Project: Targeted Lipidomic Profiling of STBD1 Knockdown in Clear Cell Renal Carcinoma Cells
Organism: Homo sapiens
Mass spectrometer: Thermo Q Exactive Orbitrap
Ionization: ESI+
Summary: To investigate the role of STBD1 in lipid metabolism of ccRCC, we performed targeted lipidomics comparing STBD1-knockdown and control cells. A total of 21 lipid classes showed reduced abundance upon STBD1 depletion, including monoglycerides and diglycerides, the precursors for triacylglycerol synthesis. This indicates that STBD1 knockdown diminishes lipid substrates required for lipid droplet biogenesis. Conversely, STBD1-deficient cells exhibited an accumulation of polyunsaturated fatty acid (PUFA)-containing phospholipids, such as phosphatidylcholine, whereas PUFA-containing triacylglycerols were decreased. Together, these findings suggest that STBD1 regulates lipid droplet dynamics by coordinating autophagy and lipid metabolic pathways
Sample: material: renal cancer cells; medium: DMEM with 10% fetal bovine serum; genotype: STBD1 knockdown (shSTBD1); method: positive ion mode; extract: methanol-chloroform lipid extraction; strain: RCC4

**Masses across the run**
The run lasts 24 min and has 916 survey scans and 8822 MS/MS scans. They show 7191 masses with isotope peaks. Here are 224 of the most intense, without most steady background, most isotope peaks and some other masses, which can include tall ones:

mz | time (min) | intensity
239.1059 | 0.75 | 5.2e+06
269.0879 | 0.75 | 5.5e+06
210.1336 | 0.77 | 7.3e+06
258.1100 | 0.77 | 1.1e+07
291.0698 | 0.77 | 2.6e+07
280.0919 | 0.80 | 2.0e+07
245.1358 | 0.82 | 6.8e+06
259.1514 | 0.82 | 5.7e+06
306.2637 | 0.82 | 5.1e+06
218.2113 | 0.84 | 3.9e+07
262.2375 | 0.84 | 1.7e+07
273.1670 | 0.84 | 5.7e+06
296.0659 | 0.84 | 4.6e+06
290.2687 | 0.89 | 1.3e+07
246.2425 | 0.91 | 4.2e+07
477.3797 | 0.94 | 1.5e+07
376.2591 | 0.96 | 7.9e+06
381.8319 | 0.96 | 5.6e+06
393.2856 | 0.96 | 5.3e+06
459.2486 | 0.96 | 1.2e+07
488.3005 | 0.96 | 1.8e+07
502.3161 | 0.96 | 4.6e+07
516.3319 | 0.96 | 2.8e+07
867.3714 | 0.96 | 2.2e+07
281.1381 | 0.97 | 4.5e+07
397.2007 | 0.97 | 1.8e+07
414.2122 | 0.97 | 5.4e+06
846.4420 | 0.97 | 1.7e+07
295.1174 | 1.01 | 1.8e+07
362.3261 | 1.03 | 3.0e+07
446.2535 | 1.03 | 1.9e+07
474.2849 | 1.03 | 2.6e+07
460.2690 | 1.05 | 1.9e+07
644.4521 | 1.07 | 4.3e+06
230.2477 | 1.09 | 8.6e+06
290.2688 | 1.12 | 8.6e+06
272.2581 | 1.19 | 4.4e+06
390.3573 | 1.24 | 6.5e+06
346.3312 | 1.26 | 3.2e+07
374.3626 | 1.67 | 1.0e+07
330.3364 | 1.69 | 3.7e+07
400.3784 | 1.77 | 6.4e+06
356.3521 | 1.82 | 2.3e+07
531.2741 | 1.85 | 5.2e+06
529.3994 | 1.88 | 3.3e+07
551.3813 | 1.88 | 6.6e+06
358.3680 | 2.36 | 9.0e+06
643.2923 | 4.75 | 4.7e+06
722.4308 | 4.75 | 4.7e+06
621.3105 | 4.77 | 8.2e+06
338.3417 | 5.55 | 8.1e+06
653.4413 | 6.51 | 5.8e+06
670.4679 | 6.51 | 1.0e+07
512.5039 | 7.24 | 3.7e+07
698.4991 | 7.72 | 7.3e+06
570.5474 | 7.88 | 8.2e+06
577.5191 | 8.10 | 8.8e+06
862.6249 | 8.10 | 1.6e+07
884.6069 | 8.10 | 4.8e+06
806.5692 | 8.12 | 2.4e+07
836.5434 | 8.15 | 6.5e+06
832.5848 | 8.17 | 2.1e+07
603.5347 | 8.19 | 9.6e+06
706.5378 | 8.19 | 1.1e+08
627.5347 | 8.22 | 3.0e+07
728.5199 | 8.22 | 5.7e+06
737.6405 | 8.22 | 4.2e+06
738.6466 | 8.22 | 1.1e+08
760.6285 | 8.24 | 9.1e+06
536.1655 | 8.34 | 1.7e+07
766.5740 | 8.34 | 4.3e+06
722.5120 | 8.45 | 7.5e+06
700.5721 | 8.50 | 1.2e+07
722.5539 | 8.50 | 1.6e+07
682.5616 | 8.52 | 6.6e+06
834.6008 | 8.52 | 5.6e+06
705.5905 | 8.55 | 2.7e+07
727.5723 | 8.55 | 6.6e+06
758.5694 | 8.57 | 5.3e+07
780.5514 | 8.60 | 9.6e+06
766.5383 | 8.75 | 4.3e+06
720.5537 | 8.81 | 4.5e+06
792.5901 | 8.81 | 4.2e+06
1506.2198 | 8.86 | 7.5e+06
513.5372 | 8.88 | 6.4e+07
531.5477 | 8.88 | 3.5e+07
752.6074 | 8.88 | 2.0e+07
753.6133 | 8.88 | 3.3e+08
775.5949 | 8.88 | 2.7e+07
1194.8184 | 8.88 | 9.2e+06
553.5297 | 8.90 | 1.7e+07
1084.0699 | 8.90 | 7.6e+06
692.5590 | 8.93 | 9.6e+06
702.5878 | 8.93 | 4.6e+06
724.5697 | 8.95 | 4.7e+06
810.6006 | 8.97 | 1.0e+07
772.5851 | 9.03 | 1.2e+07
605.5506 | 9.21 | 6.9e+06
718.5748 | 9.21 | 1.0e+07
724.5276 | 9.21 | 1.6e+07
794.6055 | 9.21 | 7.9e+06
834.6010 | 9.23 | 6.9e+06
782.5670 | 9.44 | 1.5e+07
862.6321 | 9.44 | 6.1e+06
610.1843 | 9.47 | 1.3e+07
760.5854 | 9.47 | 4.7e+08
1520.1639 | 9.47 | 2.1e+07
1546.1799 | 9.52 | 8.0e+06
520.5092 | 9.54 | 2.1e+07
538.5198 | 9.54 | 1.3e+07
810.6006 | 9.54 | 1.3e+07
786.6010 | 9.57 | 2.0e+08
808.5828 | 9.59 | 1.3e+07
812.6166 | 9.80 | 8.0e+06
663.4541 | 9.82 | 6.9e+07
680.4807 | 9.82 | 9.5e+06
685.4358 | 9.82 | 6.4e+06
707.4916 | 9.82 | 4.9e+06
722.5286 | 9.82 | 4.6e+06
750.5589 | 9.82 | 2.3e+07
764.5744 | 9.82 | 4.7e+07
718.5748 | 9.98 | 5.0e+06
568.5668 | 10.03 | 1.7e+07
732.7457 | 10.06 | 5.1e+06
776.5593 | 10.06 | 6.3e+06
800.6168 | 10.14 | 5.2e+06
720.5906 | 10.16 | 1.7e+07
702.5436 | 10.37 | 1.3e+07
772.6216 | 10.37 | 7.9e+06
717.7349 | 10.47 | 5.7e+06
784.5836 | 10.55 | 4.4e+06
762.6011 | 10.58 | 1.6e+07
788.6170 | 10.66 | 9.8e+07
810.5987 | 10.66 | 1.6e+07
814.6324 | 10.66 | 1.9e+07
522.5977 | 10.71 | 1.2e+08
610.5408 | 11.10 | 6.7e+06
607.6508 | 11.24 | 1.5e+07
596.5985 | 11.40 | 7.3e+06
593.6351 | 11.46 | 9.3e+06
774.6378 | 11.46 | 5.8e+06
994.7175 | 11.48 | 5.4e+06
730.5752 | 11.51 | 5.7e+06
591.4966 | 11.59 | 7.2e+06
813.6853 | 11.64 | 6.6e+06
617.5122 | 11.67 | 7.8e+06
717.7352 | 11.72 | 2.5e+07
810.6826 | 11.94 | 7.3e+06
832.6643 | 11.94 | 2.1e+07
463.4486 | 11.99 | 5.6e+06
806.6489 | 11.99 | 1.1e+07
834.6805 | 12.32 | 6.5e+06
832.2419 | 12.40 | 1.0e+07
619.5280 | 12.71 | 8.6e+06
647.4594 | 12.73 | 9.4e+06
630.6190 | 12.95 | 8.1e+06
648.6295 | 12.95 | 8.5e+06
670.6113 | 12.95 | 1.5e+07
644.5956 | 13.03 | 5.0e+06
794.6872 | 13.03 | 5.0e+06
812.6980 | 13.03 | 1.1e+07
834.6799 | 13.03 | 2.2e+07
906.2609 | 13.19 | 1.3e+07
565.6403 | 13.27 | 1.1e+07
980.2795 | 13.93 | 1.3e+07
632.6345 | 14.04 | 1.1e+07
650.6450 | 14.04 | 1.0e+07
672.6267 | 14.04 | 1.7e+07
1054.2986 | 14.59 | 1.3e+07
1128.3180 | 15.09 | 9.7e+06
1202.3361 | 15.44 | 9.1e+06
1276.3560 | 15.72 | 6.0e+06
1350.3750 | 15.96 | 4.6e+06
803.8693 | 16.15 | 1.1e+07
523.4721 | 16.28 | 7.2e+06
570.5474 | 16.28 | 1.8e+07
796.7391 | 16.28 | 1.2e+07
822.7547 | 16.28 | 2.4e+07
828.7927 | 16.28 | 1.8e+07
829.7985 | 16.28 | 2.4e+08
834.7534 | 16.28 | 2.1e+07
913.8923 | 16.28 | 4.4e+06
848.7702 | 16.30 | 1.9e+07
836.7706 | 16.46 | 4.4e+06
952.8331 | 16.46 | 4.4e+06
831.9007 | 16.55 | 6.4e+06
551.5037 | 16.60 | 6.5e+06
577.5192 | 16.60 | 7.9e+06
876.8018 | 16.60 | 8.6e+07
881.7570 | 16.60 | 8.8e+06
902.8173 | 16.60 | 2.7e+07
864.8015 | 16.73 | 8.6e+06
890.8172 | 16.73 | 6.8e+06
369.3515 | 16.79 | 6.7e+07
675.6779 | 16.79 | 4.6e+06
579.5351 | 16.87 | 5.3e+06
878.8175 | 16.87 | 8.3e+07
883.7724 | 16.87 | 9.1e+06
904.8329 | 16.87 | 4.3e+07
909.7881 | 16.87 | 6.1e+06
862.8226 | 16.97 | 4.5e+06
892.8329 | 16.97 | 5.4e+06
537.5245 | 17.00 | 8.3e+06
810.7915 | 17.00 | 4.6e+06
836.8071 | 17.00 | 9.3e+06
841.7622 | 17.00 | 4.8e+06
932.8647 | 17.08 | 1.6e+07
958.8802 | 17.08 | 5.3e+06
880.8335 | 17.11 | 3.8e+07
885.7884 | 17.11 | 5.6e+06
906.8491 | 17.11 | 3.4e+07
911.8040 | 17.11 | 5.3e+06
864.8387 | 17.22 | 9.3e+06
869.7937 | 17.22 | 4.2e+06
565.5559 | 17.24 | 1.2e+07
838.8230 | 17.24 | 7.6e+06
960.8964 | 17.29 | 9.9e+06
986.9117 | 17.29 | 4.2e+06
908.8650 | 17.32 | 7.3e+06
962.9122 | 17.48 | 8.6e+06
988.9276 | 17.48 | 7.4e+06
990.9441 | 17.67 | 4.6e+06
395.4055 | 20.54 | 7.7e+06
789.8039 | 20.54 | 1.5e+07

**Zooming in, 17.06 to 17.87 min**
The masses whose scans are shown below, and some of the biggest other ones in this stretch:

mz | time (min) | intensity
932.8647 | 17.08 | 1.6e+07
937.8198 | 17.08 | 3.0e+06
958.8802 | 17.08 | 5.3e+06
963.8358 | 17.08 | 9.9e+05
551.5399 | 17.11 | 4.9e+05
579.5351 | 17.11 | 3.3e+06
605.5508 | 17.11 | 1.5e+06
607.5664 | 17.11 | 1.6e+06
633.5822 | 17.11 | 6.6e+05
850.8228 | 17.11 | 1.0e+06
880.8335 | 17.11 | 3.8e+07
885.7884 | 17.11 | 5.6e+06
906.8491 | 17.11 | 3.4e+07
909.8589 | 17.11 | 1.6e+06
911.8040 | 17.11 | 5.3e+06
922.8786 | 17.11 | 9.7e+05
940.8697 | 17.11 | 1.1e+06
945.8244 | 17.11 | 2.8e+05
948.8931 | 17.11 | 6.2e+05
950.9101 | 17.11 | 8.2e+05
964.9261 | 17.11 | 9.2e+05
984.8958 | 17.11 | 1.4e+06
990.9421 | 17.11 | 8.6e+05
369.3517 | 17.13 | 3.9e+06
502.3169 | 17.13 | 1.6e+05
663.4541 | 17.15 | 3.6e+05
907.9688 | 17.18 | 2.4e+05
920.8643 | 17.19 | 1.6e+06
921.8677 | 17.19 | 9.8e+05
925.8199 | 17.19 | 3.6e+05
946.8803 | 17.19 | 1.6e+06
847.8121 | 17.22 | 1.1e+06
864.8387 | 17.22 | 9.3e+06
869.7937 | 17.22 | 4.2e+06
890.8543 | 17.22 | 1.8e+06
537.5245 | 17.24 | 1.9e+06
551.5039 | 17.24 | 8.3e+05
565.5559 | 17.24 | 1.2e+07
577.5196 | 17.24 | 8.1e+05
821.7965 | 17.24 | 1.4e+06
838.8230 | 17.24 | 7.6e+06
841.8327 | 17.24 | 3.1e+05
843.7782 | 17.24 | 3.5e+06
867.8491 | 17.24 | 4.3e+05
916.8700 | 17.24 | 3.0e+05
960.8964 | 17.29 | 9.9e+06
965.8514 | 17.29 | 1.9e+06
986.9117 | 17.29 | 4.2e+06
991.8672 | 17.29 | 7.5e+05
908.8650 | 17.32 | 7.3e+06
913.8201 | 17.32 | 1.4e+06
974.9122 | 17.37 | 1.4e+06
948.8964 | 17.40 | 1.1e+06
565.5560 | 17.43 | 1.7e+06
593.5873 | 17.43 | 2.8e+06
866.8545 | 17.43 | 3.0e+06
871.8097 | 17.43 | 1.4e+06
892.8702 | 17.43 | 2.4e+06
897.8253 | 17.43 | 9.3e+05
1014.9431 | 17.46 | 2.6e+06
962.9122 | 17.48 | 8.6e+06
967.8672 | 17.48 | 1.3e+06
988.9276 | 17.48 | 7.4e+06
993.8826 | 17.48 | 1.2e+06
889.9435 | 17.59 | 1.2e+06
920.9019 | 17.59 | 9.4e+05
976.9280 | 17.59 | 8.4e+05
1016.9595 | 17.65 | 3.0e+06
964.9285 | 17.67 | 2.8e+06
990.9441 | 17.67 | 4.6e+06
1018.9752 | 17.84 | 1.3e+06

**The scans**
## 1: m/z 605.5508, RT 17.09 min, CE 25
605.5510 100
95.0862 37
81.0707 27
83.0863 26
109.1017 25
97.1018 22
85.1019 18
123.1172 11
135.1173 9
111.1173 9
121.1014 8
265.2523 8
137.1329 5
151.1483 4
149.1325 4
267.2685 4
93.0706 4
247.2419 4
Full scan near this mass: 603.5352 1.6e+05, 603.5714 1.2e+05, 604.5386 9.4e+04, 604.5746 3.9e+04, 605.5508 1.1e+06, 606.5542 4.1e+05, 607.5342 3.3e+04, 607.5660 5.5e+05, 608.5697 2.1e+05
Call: Ion formula C39H73O4+; adduct and structure open. Class: Glycerolipids.
Peak formulas, by exact mass: m/z 605.5510 precursor; m/z 151.1483 C11H19+; m/z 149.1325 C11H17+; m/z 137.1329 C10H17+; m/z 135.1173 C10H15+; m/z 123.1172 C9H15+; m/z 121.1014 C9H13+; m/z 111.1173 C8H15+; m/z 109.1017 C8H13+; m/z 97.1018 C7H13+; m/z 95.0862 C7H11+; m/z 93.0706 C7H9+; m/z 85.1019 C6H13+; m/z 83.0863 C6H11+; m/z 81.0707 C6H9+

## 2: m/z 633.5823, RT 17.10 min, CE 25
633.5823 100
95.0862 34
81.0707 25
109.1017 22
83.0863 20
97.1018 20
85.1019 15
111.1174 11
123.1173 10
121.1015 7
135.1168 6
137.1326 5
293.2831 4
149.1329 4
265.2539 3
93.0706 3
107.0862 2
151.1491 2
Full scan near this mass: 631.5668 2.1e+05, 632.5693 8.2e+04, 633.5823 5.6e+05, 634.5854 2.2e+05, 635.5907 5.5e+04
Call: Ion formula C41H77O4+; adduct and structure open. Class: Glycerolipids.
Peak formulas, by exact mass: m/z 633.5823 precursor; m/z 265.2539 C18H33O+; m/z 151.1491 C11H19+; m/z 149.1329 C11H17+; m/z 137.1326 C10H17+; m/z 135.1168 C10H15+; m/z 123.1173 C9H15+; m/z 121.1015 C9H13+; m/z 111.1174 C8H15+; m/z 109.1017 C8H13+; m/z 107.0862 C8H11+; m/z 97.1018 C7H13+; m/z 95.0862 C7H11+; m/z 93.0706 C7H9+; m/z 85.1019 C6H13+; m/z 83.0863 C6H11+; m/z 81.0707 C6H9+

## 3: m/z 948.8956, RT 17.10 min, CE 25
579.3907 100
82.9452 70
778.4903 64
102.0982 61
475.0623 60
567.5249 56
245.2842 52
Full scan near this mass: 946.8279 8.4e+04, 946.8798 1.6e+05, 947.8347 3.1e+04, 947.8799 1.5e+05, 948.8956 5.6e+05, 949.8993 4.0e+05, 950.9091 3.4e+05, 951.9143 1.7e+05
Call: Ion formula probably C60H118NO6+.

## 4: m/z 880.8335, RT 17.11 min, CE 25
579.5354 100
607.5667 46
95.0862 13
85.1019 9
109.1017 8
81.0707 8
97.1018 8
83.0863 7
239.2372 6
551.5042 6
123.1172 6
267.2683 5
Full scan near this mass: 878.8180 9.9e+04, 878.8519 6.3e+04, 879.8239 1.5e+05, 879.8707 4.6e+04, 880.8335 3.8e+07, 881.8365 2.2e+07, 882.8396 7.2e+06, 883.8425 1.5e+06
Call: triacylglycerol; TG 52:0; C55H106O6; [M+NH4]+.
Peak formulas, by exact mass: m/z 551.5042 C35H67O4+; m/z 239.2372 C16H31O+; m/z 123.1172 C9H15+; m/z 109.1017 C8H13+; m/z 97.1018 C7H13+; m/z 95.0862 C7H11+; m/z 85.1019 C6H13+; m/z 83.0863 C6H11+; m/z 81.0707 C6H9+

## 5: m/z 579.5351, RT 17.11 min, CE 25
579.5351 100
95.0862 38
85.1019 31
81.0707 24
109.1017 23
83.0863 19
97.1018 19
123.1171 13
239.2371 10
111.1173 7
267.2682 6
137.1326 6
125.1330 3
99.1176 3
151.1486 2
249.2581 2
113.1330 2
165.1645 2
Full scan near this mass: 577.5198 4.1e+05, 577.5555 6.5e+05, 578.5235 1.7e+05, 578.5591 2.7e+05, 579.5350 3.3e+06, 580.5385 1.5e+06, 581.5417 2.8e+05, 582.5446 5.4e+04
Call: Ion formula C37H71O4+; adduct and structure open. Class: Glycerolipids.
Peak formulas, by exact mass: m/z 579.5351 precursor; m/z 249.2581 C18H33+; m/z 165.1645 C12H21+; m/z 151.1486 C11H19+; m/z 137.1326 C10H17+; m/z 125.1330 C9H17+; m/z 123.1171 C9H15+; m/z 113.1330 C8H17+; m/z 111.1173 C8H15+; m/z 109.1017 C8H13+; m/z 99.1176 C7H15+; m/z 97.1018 C7H13+; m/z 95.0862 C7H11+; m/z 85.1019 C6H13+; m/z 83.0863 C6H11+; m/z 81.0707 C6H9+

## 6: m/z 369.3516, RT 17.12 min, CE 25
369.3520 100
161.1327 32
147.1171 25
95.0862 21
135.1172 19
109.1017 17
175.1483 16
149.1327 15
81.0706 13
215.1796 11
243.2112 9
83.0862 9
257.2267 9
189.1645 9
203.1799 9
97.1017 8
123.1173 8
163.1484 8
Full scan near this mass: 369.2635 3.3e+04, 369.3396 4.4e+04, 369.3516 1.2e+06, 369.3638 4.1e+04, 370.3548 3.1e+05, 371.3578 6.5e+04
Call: Ion formula C27H45+; adduct and structure open. Class: Steroids and steroid derivatives.
Peak formulas, by exact mass: m/z 369.3520 precursor; m/z 257.2267 C19H29+; m/z 243.2112 C18H27+; m/z 215.1796 C16H23+; m/z 203.1799 C15H23+; m/z 189.1645 C14H21+; m/z 175.1483 C13H19+; m/z 163.1484 C12H19+; m/z 161.1327 C12H17+; m/z 149.1327 C11H17+; m/z 147.1171 C11H15+; m/z 135.1172 C10H15+; m/z 123.1173 C9H15+; m/z 109.1017 C8H13+; m/z 97.1017 C7H13+; m/z 95.0862 C7H11+; m/z 83.0862 C6H11+; m/z 81.0706 C6H9+

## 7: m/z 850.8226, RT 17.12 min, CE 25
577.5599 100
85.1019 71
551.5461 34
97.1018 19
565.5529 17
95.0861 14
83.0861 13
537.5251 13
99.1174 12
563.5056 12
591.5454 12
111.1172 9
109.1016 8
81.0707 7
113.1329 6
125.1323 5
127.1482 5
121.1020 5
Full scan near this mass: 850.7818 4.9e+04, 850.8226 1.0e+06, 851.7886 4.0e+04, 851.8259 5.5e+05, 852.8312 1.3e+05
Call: Likely formula C54H104O5 ([M+NH4]+, ion C54H108NO5+).
Peak formulas, by exact mass: m/z 577.5599 C38H73O3+; m/z 537.5251 C35H69O3+; m/z 127.1482 C9H19+; m/z 125.1323 C9H17+; m/z 121.1020 C9H13+; m/z 113.1329 C8H17+; m/z 111.1172 C8H15+; m/z 109.1016 C8H13+; m/z 99.1174 C7H15+; m/z 97.1018 C7H13+; m/z 95.0861 C7H11+; m/z 85.1019 C6H13+; m/z 83.0861 C6H11+; m/z 81.0707 C6H9+

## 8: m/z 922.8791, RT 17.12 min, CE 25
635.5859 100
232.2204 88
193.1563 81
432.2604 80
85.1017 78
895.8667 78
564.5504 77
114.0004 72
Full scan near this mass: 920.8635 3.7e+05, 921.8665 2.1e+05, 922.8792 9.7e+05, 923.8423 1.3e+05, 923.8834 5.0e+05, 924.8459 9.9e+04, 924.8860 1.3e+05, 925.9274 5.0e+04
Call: Ion formula probably C58H116NO6+. Class: Glycerolipids.
Peak formulas, by exact mass: m/z 232.2204 C17H28+•; m/z 85.1017 C6H13+

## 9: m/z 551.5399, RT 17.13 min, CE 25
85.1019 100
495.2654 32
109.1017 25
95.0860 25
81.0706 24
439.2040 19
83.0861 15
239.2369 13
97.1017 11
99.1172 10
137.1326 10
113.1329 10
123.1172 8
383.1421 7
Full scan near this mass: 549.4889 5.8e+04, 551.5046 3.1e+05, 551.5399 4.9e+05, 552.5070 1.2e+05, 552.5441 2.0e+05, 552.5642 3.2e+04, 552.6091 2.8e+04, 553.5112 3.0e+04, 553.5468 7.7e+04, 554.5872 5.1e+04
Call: Ion formula C36H71O3+; adduct and structure open.
Peak formulas, by exact mass: m/z 137.1326 C10H17+; m/z 123.1172 C9H15+; m/z 113.1329 C8H17+; m/z 109.1017 C8H13+; m/z 99.1172 C7H15+; m/z 97.1017 C7H13+; m/z 95.0860 C7H11+; m/z 85.1019 C6H13+; m/z 83.0861 C6H11+; m/z 81.0706 C6H9+

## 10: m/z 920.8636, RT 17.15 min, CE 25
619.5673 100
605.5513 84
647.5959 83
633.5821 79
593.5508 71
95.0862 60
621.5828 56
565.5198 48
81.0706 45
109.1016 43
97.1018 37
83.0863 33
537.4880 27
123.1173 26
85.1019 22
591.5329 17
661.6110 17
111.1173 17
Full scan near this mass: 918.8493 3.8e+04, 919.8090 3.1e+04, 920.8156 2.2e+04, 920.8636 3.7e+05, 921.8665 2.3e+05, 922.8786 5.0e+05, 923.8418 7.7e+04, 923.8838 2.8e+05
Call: Lipid: TG 55:1 (C58H110O6, [M+NH4]+).
Peak formulas, by exact mass: m/z 621.5828 C40H77O4+; m/z 619.5673 C40H75O4+; m/z 605.5513 C39H73O4+; m/z 565.5198 C36H69O4+; m/z 123.1173 C9H15+; m/z 111.1173 C8H15+; m/z 109.1016 C8H13+; m/z 97.1018 C7H13+; m/z 95.0862 C7H11+; m/z 85.1019 C6H13+; m/z 83.0863 C6H11+; m/z 81.0706 C6H9+

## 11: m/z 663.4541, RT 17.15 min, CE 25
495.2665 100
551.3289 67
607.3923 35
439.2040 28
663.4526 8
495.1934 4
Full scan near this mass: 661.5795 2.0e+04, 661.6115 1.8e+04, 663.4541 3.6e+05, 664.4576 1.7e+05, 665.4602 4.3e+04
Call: Likely Tris(2,4-di-tert-butylphenyl)phosphate, CC(C)(C)c1ccc(OP(=O)(Oc2ccc(C(C)(C)C)cc2C(C)(C)C)Oc2ccc(C(C)(C)C)cc2C(C)(C)C)c(C(C)(C)C)c1 (C42H63O4P, [M+H]+).

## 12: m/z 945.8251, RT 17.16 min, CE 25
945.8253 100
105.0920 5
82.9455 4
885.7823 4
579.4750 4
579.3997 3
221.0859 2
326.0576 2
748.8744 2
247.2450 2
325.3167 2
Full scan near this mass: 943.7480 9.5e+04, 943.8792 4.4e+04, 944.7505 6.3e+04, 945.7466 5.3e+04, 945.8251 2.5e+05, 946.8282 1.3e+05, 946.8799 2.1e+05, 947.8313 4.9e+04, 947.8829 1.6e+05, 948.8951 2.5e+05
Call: Ion formula C61H110NaO5+; adduct and structure open. This ion alone may not settle the call.

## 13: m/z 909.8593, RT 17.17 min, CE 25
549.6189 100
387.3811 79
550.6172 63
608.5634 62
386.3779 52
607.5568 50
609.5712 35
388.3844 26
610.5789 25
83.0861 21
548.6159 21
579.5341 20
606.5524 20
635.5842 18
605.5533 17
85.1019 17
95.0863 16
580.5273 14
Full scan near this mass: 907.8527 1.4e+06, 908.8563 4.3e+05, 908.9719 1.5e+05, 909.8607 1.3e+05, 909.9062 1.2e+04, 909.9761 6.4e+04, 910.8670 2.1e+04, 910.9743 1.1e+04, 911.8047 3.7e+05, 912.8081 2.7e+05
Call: Ion formula C56H113N2O6+; adduct and structure open. This ion alone may not settle the call.

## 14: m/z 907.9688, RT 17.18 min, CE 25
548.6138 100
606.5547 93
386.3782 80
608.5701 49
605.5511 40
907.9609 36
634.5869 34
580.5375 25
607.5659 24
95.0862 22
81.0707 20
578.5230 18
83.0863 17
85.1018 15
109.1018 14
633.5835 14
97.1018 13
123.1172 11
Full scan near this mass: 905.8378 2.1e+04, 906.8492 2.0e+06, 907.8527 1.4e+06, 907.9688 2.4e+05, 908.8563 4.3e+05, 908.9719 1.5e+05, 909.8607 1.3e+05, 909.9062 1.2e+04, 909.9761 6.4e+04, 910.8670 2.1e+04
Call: By mass alone: 123.1172 C9H15+, 109.1018 C8H13+, 97.1018 C7H13+, 95.0862 C7H11+, 85.1018 C6H13+, 83.0863 C6H11+, 81.0707 C6H9+. The spectrum may be mixed.

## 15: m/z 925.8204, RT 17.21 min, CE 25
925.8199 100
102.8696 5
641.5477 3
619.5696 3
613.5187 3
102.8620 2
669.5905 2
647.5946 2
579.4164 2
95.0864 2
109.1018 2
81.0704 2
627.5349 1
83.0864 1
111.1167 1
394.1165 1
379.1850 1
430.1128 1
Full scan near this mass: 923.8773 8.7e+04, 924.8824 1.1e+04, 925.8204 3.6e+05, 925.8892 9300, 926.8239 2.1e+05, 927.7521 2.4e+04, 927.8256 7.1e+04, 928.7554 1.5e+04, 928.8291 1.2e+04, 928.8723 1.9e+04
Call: Appears at about the same time as scan 10, and together they fit one molecule, C58H110O6, as [M+NH4]+ there and [M+Na]+ here. The ion is then C58H110NaO6+.

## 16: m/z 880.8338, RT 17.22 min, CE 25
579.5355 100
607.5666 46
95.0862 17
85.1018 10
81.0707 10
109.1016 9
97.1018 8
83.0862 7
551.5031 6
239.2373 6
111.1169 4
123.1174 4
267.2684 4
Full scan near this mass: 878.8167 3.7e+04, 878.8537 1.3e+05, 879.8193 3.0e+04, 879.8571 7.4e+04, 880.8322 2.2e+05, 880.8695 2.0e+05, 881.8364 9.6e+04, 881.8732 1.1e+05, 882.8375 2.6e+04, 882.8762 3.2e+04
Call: Lipid: TG 52:0 (C55H106O6, [M+NH4]+).
Peak formulas, by exact mass: m/z 239.2373 C16H31O+; m/z 123.1174 C9H15+; m/z 111.1169 C8H15+; m/z 109.1016 C8H13+; m/z 97.1018 C7H13+; m/z 95.0862 C7H11+; m/z 85.1018 C6H13+; m/z 83.0862 C6H11+; m/z 81.0707 C6H9+

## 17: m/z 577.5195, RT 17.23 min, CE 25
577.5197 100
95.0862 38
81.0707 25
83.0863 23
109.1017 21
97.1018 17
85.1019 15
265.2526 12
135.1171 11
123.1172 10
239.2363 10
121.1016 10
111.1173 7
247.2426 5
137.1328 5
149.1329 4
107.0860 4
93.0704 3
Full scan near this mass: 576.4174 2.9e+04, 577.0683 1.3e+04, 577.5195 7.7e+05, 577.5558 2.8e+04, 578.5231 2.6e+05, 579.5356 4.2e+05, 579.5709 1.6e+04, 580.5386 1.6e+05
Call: Ion formula C37H69O4+; adduct and structure open. Class: Glycerolipids.
Peak formulas, by exact mass: m/z 577.5197 precursor; m/z 247.2426 C18H31+; m/z 149.1329 C11H17+; m/z 137.1328 C10H17+; m/z 135.1171 C10H15+; m/z 123.1172 C9H15+; m/z 121.1016 C9H13+; m/z 111.1173 C8H15+; m/z 109.1017 C8H13+; m/z 107.0860 C8H11+; m/z 97.1018 C7H13+; m/z 95.0862 C7H11+; m/z 93.0704 C7H9+; m/z 85.1019 C6H13+; m/z 83.0863 C6H11+; m/z 81.0707 C6H9+

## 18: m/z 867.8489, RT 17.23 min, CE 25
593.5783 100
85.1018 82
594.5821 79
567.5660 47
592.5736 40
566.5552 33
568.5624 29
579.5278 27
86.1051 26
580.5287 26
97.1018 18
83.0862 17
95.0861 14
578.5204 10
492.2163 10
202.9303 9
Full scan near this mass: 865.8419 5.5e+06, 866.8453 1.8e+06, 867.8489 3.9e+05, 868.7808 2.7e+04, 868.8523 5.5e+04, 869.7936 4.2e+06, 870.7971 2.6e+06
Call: Ion formula probably C54H111N2O5+. This ion alone may not settle the call.

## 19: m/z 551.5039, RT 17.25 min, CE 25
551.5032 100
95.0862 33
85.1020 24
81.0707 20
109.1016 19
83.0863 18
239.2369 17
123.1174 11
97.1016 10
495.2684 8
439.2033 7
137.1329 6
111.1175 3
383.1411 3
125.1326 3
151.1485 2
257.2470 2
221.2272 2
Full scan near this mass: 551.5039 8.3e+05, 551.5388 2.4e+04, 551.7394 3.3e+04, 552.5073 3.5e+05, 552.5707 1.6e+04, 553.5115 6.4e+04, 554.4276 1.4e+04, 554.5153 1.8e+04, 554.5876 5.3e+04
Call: Ion formula C35H67O4+; adduct and structure open. Class: Glycerolipids.
Peak formulas, by exact mass: m/z 551.5032 precursor; m/z 221.2272 C16H29+; m/z 151.1485 C11H19+; m/z 137.1329 C10H17+; m/z 125.1326 C9H17+; m/z 123.1174 C9H15+; m/z 111.1175 C8H15+; m/z 109.1016 C8H13+; m/z 97.1016 C7H13+; m/z 95.0862 C7H11+; m/z 85.1020 C6H13+; m/z 83.0863 C6H11+; m/z 81.0707 C6H9+

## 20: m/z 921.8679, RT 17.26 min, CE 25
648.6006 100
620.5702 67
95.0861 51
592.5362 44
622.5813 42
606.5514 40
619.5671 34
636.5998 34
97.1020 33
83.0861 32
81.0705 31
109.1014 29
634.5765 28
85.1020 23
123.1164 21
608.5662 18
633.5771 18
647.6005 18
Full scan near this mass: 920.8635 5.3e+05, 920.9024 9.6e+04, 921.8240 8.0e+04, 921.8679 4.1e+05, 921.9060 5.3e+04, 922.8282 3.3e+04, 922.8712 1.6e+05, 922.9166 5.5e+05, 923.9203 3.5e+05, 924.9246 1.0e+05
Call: Ion formula C58H114NO6+; adduct and structure open. What was isolated is the M+1 isotope of that ion.

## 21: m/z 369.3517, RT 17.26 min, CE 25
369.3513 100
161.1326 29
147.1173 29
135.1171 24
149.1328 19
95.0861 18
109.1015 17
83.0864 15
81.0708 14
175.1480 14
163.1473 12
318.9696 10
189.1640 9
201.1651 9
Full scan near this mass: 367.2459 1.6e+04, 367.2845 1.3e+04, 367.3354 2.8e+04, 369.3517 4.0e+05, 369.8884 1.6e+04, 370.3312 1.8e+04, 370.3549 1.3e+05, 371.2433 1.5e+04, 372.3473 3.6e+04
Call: Ion formula C27H45+; adduct and structure open. Class: Steroids and steroid derivatives.
Peak formulas, by exact mass: m/z 369.3513 precursor; m/z 201.1651 C15H21+; m/z 189.1640 C14H21+; m/z 175.1480 C13H19+; m/z 161.1326 C12H17+; m/z 149.1328 C11H17+; m/z 147.1173 C11H15+; m/z 135.1171 C10H15+; m/z 109.1015 C8H13+; m/z 95.0861 C7H11+; m/z 83.0864 C6H11+; m/z 81.0708 C6H9+
Chance of each structure: Cholesterol, CC(C)CCCC(C)C1CCC2C3CC=C4CC(O)CCC4(C)C3CCC12C as [M+H-H2O]+ (26%); CC(C)CCCC(C)C1CCC2C3C(O)CC4=CCCCC4(C)C3CCC12C as [M+H-H2O]+ (7%); CCCCCCC(C)C1CCC2C3CC=C4CC(O)CCC4(C)C3CCC12C as [M+H-H2O]+ (7%); 5-beta-cholestan-3-beta,6-beta-diol, CC(C)CCCC(C)C1CCC2C3CC(O)C4CC(O)CCC4(C)C3CCC12C as [M+H-2H2O]+ (7%); CC(C)CCCC(C)C1CCC2C3CC(O)C4=CCCCC4(C)C3CCC12C as [M+H-H2O]+ (6%); not listed (47%)

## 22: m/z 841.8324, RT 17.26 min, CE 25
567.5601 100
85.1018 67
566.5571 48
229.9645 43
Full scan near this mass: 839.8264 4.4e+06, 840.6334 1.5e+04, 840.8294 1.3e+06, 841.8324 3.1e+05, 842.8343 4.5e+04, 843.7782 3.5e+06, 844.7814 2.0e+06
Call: Ion formula C52H109N2O5+; adduct and structure open. This ion alone may not settle the call.
Peak formulas, by exact mass: m/z 85.1018 C6H13+

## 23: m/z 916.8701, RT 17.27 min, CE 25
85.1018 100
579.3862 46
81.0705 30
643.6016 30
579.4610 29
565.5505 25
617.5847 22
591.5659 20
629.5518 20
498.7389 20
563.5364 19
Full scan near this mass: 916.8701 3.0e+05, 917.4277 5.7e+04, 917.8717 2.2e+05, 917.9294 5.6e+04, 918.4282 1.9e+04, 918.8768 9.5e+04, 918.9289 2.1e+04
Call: Ion formula probably C59H114NO5+. This scan alone may not settle the call.

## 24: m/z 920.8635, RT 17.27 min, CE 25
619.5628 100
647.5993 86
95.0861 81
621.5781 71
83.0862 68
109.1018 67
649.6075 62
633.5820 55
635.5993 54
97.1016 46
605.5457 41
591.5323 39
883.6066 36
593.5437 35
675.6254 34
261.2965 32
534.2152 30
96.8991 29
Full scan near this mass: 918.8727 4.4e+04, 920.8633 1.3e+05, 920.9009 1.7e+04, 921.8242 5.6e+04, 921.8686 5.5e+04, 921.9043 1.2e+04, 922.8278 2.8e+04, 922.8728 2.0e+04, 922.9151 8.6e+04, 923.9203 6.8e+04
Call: Ion formula C58H114NO6+; adduct and structure open.

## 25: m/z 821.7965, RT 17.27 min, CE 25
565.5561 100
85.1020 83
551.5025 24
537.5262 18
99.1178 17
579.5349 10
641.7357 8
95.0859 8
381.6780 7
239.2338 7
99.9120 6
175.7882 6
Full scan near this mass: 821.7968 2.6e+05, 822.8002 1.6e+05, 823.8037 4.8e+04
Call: Ion formula C53H105O5+; adduct and structure open.

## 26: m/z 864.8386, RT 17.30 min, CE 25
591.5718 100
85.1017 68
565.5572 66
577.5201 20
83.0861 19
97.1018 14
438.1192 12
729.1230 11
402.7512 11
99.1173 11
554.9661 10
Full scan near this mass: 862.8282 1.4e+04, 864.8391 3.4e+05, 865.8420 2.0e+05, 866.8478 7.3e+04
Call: Ion formula C55H110NO5+; adduct and structure open. Class: Glycerolipids.
Peak formulas, by exact mass: m/z 565.5572 C37H73O3+; m/z 99.1173 C7H15+; m/z 97.1018 C7H13+; m/z 85.1017 C6H13+; m/z 83.0861 C6H11+

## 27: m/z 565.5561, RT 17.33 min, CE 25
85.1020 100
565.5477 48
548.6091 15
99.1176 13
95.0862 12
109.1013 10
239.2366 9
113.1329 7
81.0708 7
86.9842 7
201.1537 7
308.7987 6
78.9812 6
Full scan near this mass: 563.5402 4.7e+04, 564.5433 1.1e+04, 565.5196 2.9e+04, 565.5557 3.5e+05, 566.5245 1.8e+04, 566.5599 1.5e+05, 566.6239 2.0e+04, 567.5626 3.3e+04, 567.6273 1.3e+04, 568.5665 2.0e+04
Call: Ion formula probably C37H73O3+. This scan alone may not settle the call.
Peak formulas, by exact mass: m/z 113.1329 C8H17+; m/z 109.1013 C8H13+; m/z 99.1176 C7H15+; m/z 95.0862 C7H11+; m/z 85.1020 C6H13+; m/z 81.0708 C6H9+

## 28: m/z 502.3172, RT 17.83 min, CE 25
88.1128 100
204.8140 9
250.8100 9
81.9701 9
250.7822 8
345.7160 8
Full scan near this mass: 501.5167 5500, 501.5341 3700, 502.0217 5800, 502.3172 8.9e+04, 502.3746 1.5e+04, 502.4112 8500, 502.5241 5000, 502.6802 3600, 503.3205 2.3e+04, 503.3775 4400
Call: By mass alone: 88.1128 C5H14N+. Tentative formulas, best first: C29H44NO6+, score 0.20.

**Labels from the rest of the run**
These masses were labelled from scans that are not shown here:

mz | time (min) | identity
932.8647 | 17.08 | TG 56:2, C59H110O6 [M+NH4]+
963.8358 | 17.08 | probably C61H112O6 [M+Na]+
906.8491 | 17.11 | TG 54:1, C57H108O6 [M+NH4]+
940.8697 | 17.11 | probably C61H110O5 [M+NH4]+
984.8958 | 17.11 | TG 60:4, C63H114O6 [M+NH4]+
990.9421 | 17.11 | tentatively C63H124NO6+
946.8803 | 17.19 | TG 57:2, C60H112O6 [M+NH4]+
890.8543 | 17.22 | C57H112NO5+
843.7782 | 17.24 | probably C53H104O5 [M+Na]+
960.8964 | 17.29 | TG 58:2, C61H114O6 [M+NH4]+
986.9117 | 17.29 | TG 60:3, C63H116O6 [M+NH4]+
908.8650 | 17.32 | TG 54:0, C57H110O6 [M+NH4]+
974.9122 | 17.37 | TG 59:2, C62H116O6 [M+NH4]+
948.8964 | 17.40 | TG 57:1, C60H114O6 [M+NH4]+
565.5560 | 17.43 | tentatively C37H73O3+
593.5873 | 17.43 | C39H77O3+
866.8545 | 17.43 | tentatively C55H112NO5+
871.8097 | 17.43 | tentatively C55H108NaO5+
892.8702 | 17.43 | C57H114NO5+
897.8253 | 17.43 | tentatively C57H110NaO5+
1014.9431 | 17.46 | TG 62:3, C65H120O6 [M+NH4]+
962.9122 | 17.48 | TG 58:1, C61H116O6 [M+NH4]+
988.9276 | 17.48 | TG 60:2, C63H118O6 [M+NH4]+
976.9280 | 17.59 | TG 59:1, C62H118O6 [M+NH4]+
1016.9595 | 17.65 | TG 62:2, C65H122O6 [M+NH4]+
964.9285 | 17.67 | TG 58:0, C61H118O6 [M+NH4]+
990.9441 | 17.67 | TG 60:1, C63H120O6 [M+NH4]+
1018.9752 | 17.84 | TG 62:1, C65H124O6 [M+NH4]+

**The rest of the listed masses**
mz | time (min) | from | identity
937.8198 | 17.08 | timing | probably [M+Na]+ of the molecule that gives 932.8647 (TG 56:2)
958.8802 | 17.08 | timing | probably [M+NH4]+ of the molecule that gives 963.8358 (C61H112O6)
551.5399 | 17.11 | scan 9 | C36H71O3+
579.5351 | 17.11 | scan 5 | C37H71O4+
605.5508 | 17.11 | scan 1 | C39H73O4+
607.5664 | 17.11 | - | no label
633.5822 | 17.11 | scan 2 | C41H77O4+
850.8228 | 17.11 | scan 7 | probably C54H104O5 [M+NH4]+
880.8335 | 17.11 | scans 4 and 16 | TG 52:0, C55H106O6 [M+NH4]+
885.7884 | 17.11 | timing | probably [M+Na]+ of the molecule that gives 880.8335 (TG 52:0)
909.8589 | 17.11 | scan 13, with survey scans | probably an isotope peak of 906.8491, and not the ion that its scan alone suggests
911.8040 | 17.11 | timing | probably [M+Na]+ of the molecule that gives 906.8491 (TG 54:1)
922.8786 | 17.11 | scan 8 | tentatively C58H116NO6+
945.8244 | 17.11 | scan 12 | probably C61H110NaO5+
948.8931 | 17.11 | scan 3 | tentatively C60H118NO6+
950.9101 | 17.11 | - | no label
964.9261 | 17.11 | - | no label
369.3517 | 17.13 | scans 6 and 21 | C27H45+
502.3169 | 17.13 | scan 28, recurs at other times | no label (perhaps background, or a peak's tail)
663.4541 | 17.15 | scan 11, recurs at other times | likely Tris(2,4-di-tert-butylphenyl)phosphate, C42H63O4P [M+H]+, usually a lab contaminant (perhaps background, or a peak's tail)
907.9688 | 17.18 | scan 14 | no label
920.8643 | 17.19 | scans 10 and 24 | TG 55:1, C58H110O6 [M+NH4]+
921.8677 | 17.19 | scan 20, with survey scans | probably an isotope peak of 920.8643
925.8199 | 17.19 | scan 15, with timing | probably [M+Na]+ of the molecule that gives 920.8643 (TG 55:1)
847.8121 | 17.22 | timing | probably [M+H]+ of the molecule that gives 864.8387 (C55H106O5)
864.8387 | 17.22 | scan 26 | C55H110NO5+, which with 847.8121 and 869.7937 fits [M+NH4]+ of C55H106O5
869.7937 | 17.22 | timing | probably [M+Na]+ of the molecule that gives 864.8387 (C55H106O5)
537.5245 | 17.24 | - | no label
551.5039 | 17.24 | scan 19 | C35H67O4+
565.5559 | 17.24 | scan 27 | tentatively C37H73O3+
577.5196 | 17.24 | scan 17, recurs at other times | C37H69O4+ (perhaps background, or a peak's tail)
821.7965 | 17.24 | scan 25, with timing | probably [M+H]+ of the molecule that gives 843.7782 (C53H104O5)
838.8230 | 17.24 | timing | probably [M+NH4]+ of the molecule that gives 843.7782 (C53H104O5)
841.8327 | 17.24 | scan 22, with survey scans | probably an isotope peak of 838.8230, and not the ion that its scan alone suggests
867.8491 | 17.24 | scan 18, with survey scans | probably an isotope peak of 864.8387, and not the ion that its scan alone suggests
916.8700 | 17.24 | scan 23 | tentatively C59H114NO5+
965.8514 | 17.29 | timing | probably [M+Na]+ of the molecule that gives 960.8964 (TG 58:2)
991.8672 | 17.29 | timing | probably [M+Na]+ of the molecule that gives 986.9117 (TG 60:3)
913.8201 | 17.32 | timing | probably [M+Na]+ of the molecule that gives 908.8650 (TG 54:0)
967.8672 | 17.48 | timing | probably [M+Na]+ of the molecule that gives 962.9122 (TG 58:1)
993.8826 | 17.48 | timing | probably [M+Na]+ of the molecule that gives 988.9276 (TG 60:2)
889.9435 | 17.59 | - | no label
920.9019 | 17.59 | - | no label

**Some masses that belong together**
- At 17.08 min, 2 masses probably come from one molecule, TG 56:2 (C59H110O6): 932.8647 [M+NH4]+ and 937.8198 [M+Na]+.
- At 17.08 min, 2 masses probably come from one molecule, C61H112O6: 963.8358 [M+Na]+ and 958.8802 [M+NH4]+.
- At 17.11 min, 2 masses probably come from one molecule, TG 52:0 (C55H106O6): 880.8335 [M+NH4]+ and 885.7884 [M+Na]+.
- At 17.11 min, 2 masses probably come from one molecule, TG 54:1 (C57H108O6): 906.8491 [M+NH4]+ and 911.8040 [M+Na]+.
- At 17.19 min, 2 masses probably come from one molecule, TG 55:1 (C58H110O6): 920.8643 [M+NH4]+ and 925.8199 [M+Na]+.
- At 17.22 min, 3 masses probably come from one molecule, C55H106O5: 864.8387 [M+NH4]+, 847.8121 [M+H]+ and 869.7937 [M+Na]+.
- At 17.24 min, 3 masses probably come from one molecule, C53H104O5: 843.7782 [M+Na]+, 821.7965 [M+H]+ and 838.8230 [M+NH4]+.
- At 17.29 min, 2 masses probably come from one molecule, TG 58:2 (C61H114O6): 960.8964 [M+NH4]+ and 965.8514 [M+Na]+.
- At 17.29 min, 2 masses probably come from one molecule, TG 60:3 (C63H116O6): 986.9117 [M+NH4]+ and 991.8672 [M+Na]+.
- At 17.32 min, 2 masses probably come from one molecule, TG 54:0 (C57H110O6): 908.8650 [M+NH4]+ and 913.8201 [M+Na]+.
- At 17.48 min, 2 masses probably come from one molecule, TG 58:1 (C61H116O6): 962.9122 [M+NH4]+ and 967.8672 [M+Na]+.
- At 17.48 min, 2 masses probably come from one molecule, TG 60:2 (C63H118O6): 988.9276 [M+NH4]+ and 993.8826 [M+Na]+.